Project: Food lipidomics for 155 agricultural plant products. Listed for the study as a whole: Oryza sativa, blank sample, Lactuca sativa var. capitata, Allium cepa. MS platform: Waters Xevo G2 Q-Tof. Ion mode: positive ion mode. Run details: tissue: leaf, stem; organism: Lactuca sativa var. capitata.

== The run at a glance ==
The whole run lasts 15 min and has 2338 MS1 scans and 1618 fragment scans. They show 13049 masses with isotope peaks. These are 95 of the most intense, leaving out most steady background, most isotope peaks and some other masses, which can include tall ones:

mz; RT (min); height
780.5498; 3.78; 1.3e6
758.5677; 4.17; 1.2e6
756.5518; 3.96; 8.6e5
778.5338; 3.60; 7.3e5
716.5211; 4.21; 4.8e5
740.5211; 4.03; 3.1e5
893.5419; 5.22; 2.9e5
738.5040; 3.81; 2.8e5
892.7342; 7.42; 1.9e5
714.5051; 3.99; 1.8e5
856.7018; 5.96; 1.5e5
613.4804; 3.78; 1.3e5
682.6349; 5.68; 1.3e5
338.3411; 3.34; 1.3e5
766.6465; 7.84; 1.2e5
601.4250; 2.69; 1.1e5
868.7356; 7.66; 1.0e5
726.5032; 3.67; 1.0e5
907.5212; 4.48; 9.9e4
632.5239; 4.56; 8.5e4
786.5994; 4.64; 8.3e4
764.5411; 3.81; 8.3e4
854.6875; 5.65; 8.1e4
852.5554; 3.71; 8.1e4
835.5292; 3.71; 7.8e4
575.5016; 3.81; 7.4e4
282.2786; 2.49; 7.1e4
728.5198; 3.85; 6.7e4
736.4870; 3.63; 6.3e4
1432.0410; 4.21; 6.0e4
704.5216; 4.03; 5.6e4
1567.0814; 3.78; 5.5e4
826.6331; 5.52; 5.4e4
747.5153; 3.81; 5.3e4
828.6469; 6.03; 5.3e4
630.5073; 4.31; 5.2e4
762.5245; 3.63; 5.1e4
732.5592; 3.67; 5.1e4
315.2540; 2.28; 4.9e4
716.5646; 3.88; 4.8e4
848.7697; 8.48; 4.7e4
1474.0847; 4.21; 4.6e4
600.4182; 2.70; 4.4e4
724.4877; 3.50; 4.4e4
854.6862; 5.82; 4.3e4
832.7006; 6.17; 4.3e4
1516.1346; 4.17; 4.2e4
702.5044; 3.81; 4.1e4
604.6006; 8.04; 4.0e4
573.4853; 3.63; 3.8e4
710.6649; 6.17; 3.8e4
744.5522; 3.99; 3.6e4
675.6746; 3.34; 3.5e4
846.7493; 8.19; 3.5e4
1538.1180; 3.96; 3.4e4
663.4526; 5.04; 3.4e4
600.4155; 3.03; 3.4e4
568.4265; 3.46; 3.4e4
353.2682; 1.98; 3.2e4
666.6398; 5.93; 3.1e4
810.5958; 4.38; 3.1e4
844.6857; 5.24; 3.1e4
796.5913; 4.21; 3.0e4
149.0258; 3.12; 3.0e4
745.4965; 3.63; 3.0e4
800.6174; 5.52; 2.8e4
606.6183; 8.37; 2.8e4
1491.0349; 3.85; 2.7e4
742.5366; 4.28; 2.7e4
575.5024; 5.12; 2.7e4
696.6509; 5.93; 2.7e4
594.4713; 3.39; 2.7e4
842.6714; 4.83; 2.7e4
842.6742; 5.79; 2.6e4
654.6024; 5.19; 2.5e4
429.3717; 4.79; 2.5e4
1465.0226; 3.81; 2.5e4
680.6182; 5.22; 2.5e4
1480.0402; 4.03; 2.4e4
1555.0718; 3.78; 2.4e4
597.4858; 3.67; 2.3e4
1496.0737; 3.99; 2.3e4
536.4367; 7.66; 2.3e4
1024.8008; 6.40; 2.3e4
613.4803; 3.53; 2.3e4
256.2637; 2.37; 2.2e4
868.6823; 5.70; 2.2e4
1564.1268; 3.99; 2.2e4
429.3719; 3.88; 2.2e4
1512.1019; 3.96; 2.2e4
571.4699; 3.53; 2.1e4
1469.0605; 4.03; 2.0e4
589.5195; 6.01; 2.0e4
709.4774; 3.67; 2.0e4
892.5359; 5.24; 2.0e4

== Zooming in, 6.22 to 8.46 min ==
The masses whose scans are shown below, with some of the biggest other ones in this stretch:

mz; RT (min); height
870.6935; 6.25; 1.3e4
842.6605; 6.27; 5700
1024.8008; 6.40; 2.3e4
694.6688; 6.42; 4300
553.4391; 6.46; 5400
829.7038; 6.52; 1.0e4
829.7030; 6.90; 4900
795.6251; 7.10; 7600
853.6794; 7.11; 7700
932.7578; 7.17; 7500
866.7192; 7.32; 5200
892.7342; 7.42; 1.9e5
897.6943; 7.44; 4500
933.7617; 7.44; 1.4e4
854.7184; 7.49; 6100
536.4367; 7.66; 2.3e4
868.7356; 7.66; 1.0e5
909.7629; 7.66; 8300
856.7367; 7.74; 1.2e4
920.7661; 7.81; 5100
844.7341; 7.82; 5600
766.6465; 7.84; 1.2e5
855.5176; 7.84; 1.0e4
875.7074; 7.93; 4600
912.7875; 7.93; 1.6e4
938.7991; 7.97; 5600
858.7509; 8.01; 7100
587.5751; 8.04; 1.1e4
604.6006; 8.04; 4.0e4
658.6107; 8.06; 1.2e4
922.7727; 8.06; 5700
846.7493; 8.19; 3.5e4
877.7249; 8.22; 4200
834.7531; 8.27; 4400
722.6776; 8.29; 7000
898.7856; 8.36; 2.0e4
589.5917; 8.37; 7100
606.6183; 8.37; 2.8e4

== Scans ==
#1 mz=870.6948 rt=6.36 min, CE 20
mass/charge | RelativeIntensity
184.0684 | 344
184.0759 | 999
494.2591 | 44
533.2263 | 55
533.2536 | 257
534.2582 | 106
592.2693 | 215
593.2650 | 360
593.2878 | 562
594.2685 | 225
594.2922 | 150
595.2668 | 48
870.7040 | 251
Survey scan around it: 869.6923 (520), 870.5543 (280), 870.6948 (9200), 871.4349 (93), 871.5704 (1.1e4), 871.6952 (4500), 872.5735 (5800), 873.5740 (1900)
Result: Ion C50H97NO8P+, likely [M+H]+ of C50H96NO8P; structure open. Much of the strong signal is not assigned to this ion.

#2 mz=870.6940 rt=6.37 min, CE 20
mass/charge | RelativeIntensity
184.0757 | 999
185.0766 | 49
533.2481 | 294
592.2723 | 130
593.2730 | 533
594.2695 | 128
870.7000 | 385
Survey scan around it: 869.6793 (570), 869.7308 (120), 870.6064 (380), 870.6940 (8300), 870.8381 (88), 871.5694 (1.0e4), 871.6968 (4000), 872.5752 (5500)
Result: Lipid PC 42:2 (C50H96NO8P, [M+H]+); chains and positions are not fixed.

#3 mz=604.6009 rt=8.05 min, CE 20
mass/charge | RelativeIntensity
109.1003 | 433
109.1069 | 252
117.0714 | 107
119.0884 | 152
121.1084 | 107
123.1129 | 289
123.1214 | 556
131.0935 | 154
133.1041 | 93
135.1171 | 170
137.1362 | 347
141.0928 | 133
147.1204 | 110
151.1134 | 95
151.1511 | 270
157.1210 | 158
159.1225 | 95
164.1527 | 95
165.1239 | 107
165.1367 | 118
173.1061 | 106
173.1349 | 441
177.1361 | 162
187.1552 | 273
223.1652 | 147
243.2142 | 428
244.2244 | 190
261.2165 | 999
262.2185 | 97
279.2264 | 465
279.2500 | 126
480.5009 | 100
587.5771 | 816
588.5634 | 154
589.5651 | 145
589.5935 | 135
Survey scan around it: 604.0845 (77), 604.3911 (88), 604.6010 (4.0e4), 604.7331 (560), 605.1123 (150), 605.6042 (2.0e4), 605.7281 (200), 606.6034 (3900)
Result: Best ion formula, uncertain: C40H78NO2+. Much of the strong signal is not assigned to this ion.

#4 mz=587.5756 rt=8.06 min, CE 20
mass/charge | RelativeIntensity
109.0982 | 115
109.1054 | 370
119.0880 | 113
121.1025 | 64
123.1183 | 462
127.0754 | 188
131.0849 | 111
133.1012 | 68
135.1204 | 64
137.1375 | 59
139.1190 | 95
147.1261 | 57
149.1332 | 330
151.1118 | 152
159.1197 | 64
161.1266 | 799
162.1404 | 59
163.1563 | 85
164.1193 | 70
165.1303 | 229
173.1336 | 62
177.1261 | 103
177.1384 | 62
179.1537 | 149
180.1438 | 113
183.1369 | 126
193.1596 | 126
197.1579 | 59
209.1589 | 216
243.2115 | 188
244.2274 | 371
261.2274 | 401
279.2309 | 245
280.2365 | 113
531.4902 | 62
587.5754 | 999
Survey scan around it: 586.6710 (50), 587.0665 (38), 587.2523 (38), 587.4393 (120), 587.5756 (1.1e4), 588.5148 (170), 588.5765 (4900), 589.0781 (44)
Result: Appears at about the same time as scan 3, which has this ion among its fragments, so it may be a piece formed before the scan. Going by this scan only: Small ions: 151.1118 C10H15O+, 149.1332 C11H17+, 133.1012 C10H13+, 131.0849 C10H11+, 127.0754 C7H11O2+.

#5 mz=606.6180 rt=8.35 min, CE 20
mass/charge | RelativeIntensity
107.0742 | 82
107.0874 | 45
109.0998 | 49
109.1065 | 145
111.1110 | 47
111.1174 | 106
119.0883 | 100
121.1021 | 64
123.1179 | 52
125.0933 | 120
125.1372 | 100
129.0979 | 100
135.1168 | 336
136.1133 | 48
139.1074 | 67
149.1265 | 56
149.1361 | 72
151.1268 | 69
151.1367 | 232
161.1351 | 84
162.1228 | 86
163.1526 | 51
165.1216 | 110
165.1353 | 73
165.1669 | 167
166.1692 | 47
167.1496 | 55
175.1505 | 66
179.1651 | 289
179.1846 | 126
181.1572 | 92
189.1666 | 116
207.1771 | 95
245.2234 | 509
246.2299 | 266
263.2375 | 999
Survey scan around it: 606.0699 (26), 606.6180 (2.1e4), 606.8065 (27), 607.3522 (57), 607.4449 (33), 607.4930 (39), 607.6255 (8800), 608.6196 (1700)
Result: Best ion formula, uncertain: C40H80NO2+.

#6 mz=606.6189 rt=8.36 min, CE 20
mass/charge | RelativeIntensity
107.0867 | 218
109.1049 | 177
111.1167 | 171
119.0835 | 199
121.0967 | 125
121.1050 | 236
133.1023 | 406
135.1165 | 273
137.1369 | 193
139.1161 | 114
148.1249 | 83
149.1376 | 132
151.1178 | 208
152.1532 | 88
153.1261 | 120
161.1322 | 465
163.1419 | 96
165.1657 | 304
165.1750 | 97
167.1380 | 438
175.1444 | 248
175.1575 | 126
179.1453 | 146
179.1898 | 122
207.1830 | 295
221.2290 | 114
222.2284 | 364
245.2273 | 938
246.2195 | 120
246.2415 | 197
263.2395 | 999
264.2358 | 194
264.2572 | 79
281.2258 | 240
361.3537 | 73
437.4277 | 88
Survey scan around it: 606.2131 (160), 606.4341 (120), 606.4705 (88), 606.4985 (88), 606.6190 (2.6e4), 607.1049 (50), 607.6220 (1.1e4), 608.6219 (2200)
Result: Ion C40H80NO2+, likely [M+NH4]+ of C40H76O2; structure open.

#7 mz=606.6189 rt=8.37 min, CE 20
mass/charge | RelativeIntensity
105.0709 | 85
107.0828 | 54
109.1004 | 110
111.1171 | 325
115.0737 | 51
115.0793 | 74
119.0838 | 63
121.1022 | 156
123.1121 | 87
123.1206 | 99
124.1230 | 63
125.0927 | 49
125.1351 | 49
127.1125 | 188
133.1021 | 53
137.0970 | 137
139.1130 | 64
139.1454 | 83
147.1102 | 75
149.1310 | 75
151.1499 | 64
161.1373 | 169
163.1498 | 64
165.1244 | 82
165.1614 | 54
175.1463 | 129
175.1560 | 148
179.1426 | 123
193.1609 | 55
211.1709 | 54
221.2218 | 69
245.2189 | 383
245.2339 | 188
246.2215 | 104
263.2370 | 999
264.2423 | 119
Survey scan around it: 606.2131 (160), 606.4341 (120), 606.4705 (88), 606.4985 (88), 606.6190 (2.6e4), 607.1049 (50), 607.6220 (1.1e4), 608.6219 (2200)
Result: Best ion formula, uncertain: C40H80NO2+. This scan alone may not settle the call. (p = 0.73).
Peaks:
109.1004: C8H13+
111.1171: C8H15+
127.1125: C8H15O+
133.1021: C10H13+
137.0970: C9H13O+
179.1426: C12H19O+
263.2370: C18H31O+
Structure candidates for C40H76O2 [M+NH4]+, most likely first:
0.24 Behenyl linoleate, CCCCCC=CCC=CCCCCCCCC(=O)OCCCCCCCCCCCCCCCCCCCCCC
0.05 [(Z)-octadec-9-enyl] (Z)-docos-13-enoate, CCCCCCCCC=CCCCCCCCCCCCC(=O)OCCCCCCCCC=CCCCCCCCC
0.03 [(Z)-docos-13-enyl] (Z)-octadec-9-enoate, CCCCCCCCC=CCCCCCCCCCCCCOC(=O)CCCCCCCC=CCCCCCCCC
0.68 other

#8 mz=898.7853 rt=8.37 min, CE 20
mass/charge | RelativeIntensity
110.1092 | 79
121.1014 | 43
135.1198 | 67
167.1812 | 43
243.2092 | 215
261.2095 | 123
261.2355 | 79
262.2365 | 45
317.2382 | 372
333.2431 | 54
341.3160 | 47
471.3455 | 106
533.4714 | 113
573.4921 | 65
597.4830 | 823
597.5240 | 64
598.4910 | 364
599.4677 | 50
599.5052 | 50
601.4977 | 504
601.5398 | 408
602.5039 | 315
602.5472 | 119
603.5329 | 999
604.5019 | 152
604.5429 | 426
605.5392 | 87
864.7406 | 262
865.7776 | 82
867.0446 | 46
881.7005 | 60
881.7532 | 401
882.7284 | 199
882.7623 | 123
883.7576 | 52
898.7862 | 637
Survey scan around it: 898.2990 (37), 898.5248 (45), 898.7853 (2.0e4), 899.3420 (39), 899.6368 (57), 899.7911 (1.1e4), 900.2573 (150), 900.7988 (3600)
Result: Ion formula C57H104NO6+; adduct and structure open. This scan alone may not settle the call.

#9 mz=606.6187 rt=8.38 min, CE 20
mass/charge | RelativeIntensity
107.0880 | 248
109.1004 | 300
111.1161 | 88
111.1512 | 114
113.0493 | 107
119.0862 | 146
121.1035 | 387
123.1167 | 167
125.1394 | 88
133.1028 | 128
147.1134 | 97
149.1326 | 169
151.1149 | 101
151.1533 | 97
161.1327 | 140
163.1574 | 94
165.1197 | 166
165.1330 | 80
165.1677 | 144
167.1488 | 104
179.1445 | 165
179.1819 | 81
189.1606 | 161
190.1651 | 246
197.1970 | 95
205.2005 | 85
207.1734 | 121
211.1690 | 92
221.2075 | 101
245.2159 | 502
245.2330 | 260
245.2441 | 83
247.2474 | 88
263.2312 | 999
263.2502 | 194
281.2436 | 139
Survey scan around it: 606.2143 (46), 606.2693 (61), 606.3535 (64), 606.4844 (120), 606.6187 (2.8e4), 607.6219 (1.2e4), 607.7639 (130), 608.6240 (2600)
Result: Best ion formula, uncertain: C40H80NO2+. This scan alone may not settle the call. Much of the strong signal is not assigned to this ion.

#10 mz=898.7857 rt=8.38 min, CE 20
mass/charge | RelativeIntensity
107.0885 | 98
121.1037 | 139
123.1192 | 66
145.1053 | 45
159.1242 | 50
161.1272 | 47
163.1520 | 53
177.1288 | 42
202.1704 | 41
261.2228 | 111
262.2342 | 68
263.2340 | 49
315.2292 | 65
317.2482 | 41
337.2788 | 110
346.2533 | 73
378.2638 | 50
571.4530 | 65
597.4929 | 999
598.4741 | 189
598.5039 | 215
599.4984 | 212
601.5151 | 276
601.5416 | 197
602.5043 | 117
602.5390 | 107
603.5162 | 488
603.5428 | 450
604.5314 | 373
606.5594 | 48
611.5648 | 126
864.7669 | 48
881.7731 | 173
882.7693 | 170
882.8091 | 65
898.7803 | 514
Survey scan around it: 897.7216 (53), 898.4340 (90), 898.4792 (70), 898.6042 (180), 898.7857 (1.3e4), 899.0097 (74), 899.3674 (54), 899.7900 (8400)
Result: Ion formula C57H104NO6+; adduct and structure open. This scan alone may not settle the call.

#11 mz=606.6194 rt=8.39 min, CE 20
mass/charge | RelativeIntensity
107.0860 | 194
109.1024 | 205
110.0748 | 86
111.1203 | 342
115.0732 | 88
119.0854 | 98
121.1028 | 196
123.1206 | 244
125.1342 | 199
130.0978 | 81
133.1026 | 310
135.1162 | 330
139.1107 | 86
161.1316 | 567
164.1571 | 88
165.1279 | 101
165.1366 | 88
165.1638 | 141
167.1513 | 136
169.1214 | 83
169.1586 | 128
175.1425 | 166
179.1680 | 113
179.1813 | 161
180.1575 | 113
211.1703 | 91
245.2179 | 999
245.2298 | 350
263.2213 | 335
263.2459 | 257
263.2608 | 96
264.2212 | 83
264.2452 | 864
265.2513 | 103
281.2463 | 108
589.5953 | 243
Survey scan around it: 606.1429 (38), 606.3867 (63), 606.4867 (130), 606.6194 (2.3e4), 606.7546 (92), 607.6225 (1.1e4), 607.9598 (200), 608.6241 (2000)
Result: Best ion formula, uncertain: C40H80NO2+. This scan alone may not settle the call. Much of the strong signal is not assigned to this ion.

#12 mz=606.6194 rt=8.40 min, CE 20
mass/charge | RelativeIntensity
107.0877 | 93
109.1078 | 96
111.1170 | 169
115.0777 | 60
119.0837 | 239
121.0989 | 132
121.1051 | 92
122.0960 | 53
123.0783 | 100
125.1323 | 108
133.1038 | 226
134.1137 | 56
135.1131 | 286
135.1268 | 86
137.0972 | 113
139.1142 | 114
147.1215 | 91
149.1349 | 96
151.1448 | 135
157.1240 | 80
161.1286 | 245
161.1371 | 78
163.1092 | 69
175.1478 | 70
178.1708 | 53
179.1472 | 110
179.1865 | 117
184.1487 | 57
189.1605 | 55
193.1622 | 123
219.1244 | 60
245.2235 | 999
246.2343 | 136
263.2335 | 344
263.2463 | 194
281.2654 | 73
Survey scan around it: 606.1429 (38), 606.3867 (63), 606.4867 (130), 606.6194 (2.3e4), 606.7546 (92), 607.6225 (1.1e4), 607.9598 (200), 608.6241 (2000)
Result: Best ion formula, uncertain: C40H80NO2+. This scan alone may not settle the call. Much of the strong signal is not assigned to this ion.

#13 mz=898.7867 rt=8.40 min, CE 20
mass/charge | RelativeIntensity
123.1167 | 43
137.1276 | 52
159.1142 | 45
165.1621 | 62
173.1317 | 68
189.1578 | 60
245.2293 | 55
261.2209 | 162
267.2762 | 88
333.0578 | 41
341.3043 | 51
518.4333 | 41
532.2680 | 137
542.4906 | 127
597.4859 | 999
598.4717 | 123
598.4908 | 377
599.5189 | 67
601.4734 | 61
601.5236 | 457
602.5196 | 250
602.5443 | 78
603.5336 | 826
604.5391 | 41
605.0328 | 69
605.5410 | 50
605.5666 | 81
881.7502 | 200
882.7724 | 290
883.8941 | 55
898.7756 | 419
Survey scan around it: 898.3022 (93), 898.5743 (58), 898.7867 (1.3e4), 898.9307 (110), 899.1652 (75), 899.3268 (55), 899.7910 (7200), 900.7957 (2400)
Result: Ion formula C57H104NO6+; adduct and structure open. (p = 0.96). Likely class: Glycerolipids. This scan alone may not settle the call.
Peaks:
123.1167: C9H15+
173.1317: C13H17+
261.2209: C18H29O+
341.3043: C21H41O3+
597.4859: C39H65O4+
603.5336: C39H71O4+
605.5666: C43H73O+
898.7756: C57H104NO6+ precursor

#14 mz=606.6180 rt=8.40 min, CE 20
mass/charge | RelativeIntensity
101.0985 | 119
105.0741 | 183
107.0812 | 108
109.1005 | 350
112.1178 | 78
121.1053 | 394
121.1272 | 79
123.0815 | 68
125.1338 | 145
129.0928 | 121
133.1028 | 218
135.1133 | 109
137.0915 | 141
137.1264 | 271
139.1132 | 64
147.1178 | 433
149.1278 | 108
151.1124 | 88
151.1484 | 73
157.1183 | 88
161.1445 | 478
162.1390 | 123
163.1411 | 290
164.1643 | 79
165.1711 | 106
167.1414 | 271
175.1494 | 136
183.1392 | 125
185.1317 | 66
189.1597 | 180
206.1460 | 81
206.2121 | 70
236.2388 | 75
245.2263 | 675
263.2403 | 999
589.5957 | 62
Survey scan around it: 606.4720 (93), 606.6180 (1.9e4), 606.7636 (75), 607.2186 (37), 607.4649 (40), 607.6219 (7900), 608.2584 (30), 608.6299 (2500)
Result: Best ion formula, uncertain: C40H80NO2+. This scan alone may not settle the call. Much of the strong signal is not assigned to this ion.

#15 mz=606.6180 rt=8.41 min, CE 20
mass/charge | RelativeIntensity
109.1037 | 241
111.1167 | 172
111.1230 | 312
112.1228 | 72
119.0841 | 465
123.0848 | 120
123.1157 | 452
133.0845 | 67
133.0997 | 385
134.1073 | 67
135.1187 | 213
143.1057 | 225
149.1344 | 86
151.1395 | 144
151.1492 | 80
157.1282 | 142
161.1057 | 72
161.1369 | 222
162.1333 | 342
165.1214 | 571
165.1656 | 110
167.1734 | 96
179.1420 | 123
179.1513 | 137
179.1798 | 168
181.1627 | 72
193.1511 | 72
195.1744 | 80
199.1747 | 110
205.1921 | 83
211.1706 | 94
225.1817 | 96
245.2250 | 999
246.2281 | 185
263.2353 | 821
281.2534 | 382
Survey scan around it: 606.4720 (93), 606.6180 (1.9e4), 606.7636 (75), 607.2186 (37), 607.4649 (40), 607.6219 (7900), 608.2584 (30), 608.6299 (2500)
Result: Best ion formula, uncertain: C40H80NO2+. This scan alone may not settle the call. Much of the strong signal is not assigned to this ion.

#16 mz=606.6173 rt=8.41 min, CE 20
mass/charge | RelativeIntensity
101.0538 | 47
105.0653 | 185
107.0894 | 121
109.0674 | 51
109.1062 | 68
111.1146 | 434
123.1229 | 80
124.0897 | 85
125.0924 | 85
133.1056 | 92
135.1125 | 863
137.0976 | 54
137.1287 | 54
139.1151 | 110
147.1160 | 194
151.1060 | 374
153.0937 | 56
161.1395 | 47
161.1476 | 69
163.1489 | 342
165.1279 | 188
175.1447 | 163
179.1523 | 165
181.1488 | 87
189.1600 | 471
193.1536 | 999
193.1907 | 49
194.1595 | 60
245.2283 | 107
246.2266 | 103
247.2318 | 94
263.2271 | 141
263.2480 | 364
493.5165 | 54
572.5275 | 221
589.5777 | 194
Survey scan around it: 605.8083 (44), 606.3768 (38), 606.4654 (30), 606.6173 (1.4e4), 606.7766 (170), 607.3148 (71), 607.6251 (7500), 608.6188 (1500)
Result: Best ion formula, uncertain: C40H80NO2+. This scan alone may not settle the call. Much of the strong signal is not assigned to this ion.

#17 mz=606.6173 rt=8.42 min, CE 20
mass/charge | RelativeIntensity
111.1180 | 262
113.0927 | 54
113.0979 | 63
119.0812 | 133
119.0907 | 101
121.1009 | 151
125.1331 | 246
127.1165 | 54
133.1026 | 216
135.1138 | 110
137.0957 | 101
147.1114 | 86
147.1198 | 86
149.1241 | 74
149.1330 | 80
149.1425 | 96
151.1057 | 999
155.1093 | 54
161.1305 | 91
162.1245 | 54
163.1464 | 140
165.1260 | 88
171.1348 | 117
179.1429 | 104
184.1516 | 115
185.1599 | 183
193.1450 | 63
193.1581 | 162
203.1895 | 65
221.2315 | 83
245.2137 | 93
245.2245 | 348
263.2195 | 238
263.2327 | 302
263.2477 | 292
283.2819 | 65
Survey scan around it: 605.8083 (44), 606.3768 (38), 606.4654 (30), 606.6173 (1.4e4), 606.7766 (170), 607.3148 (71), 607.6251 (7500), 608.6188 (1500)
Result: Best ion formula, uncertain: C40H80NO2+. This scan alone may not settle the call. Much of the strong signal is not assigned to this ion.

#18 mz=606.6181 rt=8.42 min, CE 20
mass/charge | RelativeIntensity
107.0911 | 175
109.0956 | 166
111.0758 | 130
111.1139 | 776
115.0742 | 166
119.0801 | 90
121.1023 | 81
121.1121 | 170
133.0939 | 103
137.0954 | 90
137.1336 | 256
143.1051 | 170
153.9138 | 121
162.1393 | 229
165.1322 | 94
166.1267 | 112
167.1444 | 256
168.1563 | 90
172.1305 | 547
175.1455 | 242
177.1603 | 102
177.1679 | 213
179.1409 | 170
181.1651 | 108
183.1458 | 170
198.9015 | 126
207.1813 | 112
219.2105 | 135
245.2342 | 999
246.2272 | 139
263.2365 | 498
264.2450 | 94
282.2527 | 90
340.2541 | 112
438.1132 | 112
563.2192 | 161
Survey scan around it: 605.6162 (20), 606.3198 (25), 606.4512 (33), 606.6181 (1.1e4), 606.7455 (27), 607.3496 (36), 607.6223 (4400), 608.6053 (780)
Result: Best ion formula, uncertain: C40H80NO2+. This scan alone may not settle the call. Much of the strong signal is not assigned to this ion.

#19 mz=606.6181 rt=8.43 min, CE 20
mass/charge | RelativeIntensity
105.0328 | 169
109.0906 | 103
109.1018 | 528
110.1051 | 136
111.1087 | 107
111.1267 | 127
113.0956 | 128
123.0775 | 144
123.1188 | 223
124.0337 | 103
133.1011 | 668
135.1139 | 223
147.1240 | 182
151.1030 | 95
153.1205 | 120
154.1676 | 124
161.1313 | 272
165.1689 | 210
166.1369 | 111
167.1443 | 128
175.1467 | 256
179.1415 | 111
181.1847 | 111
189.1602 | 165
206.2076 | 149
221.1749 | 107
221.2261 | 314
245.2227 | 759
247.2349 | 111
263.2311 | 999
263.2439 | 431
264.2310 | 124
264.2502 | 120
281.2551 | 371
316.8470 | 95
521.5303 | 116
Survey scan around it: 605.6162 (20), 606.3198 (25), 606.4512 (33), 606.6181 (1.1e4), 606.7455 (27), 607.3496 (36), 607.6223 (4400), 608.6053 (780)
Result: Ion C40H80NO2+, likely [M+NH4]+ of C40H76O2; structure open. Much of the strong signal is not assigned to this ion.

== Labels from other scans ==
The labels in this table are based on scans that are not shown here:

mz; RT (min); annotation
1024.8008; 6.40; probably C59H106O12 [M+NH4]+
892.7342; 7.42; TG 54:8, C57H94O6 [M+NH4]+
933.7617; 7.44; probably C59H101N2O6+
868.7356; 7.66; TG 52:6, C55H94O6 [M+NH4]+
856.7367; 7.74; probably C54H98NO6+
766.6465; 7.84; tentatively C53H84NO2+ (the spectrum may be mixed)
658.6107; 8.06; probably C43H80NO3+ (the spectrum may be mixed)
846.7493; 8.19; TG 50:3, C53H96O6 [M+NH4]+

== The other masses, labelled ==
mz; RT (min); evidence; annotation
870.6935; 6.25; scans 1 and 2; likely PC 42:2, C50H96NO8P [M+H]+
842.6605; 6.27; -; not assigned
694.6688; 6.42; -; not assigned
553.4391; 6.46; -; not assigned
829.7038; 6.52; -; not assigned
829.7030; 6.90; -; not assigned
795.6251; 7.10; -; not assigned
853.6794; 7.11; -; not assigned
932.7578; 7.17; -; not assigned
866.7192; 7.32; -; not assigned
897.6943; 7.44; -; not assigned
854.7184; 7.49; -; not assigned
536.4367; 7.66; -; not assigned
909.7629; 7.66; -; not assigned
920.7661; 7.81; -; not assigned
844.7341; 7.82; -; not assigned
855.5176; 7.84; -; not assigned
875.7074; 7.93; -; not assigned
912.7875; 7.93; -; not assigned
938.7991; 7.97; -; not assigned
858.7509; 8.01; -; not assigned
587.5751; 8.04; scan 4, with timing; probably an in-source fragment of the molecule that gives 604.6006 (tentatively C40H78NO2+)
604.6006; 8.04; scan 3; tentatively C40H78NO2+ (the spectrum may be mixed)
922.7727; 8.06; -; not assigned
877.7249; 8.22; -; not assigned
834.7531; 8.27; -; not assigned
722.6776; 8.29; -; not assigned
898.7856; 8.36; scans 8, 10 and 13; probably C57H104NO6+
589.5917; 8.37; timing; probably [M+H]+ of the molecule that gives 606.6183 (C40H76O2)
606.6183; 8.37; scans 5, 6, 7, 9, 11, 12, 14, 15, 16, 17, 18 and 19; probably C40H76O2 [M+NH4]+

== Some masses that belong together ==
- At 8.37 min, 2 masses probably come from one molecule, C40H76O2: 606.6183 [M+NH4]+ and 589.5917 [M+H]+.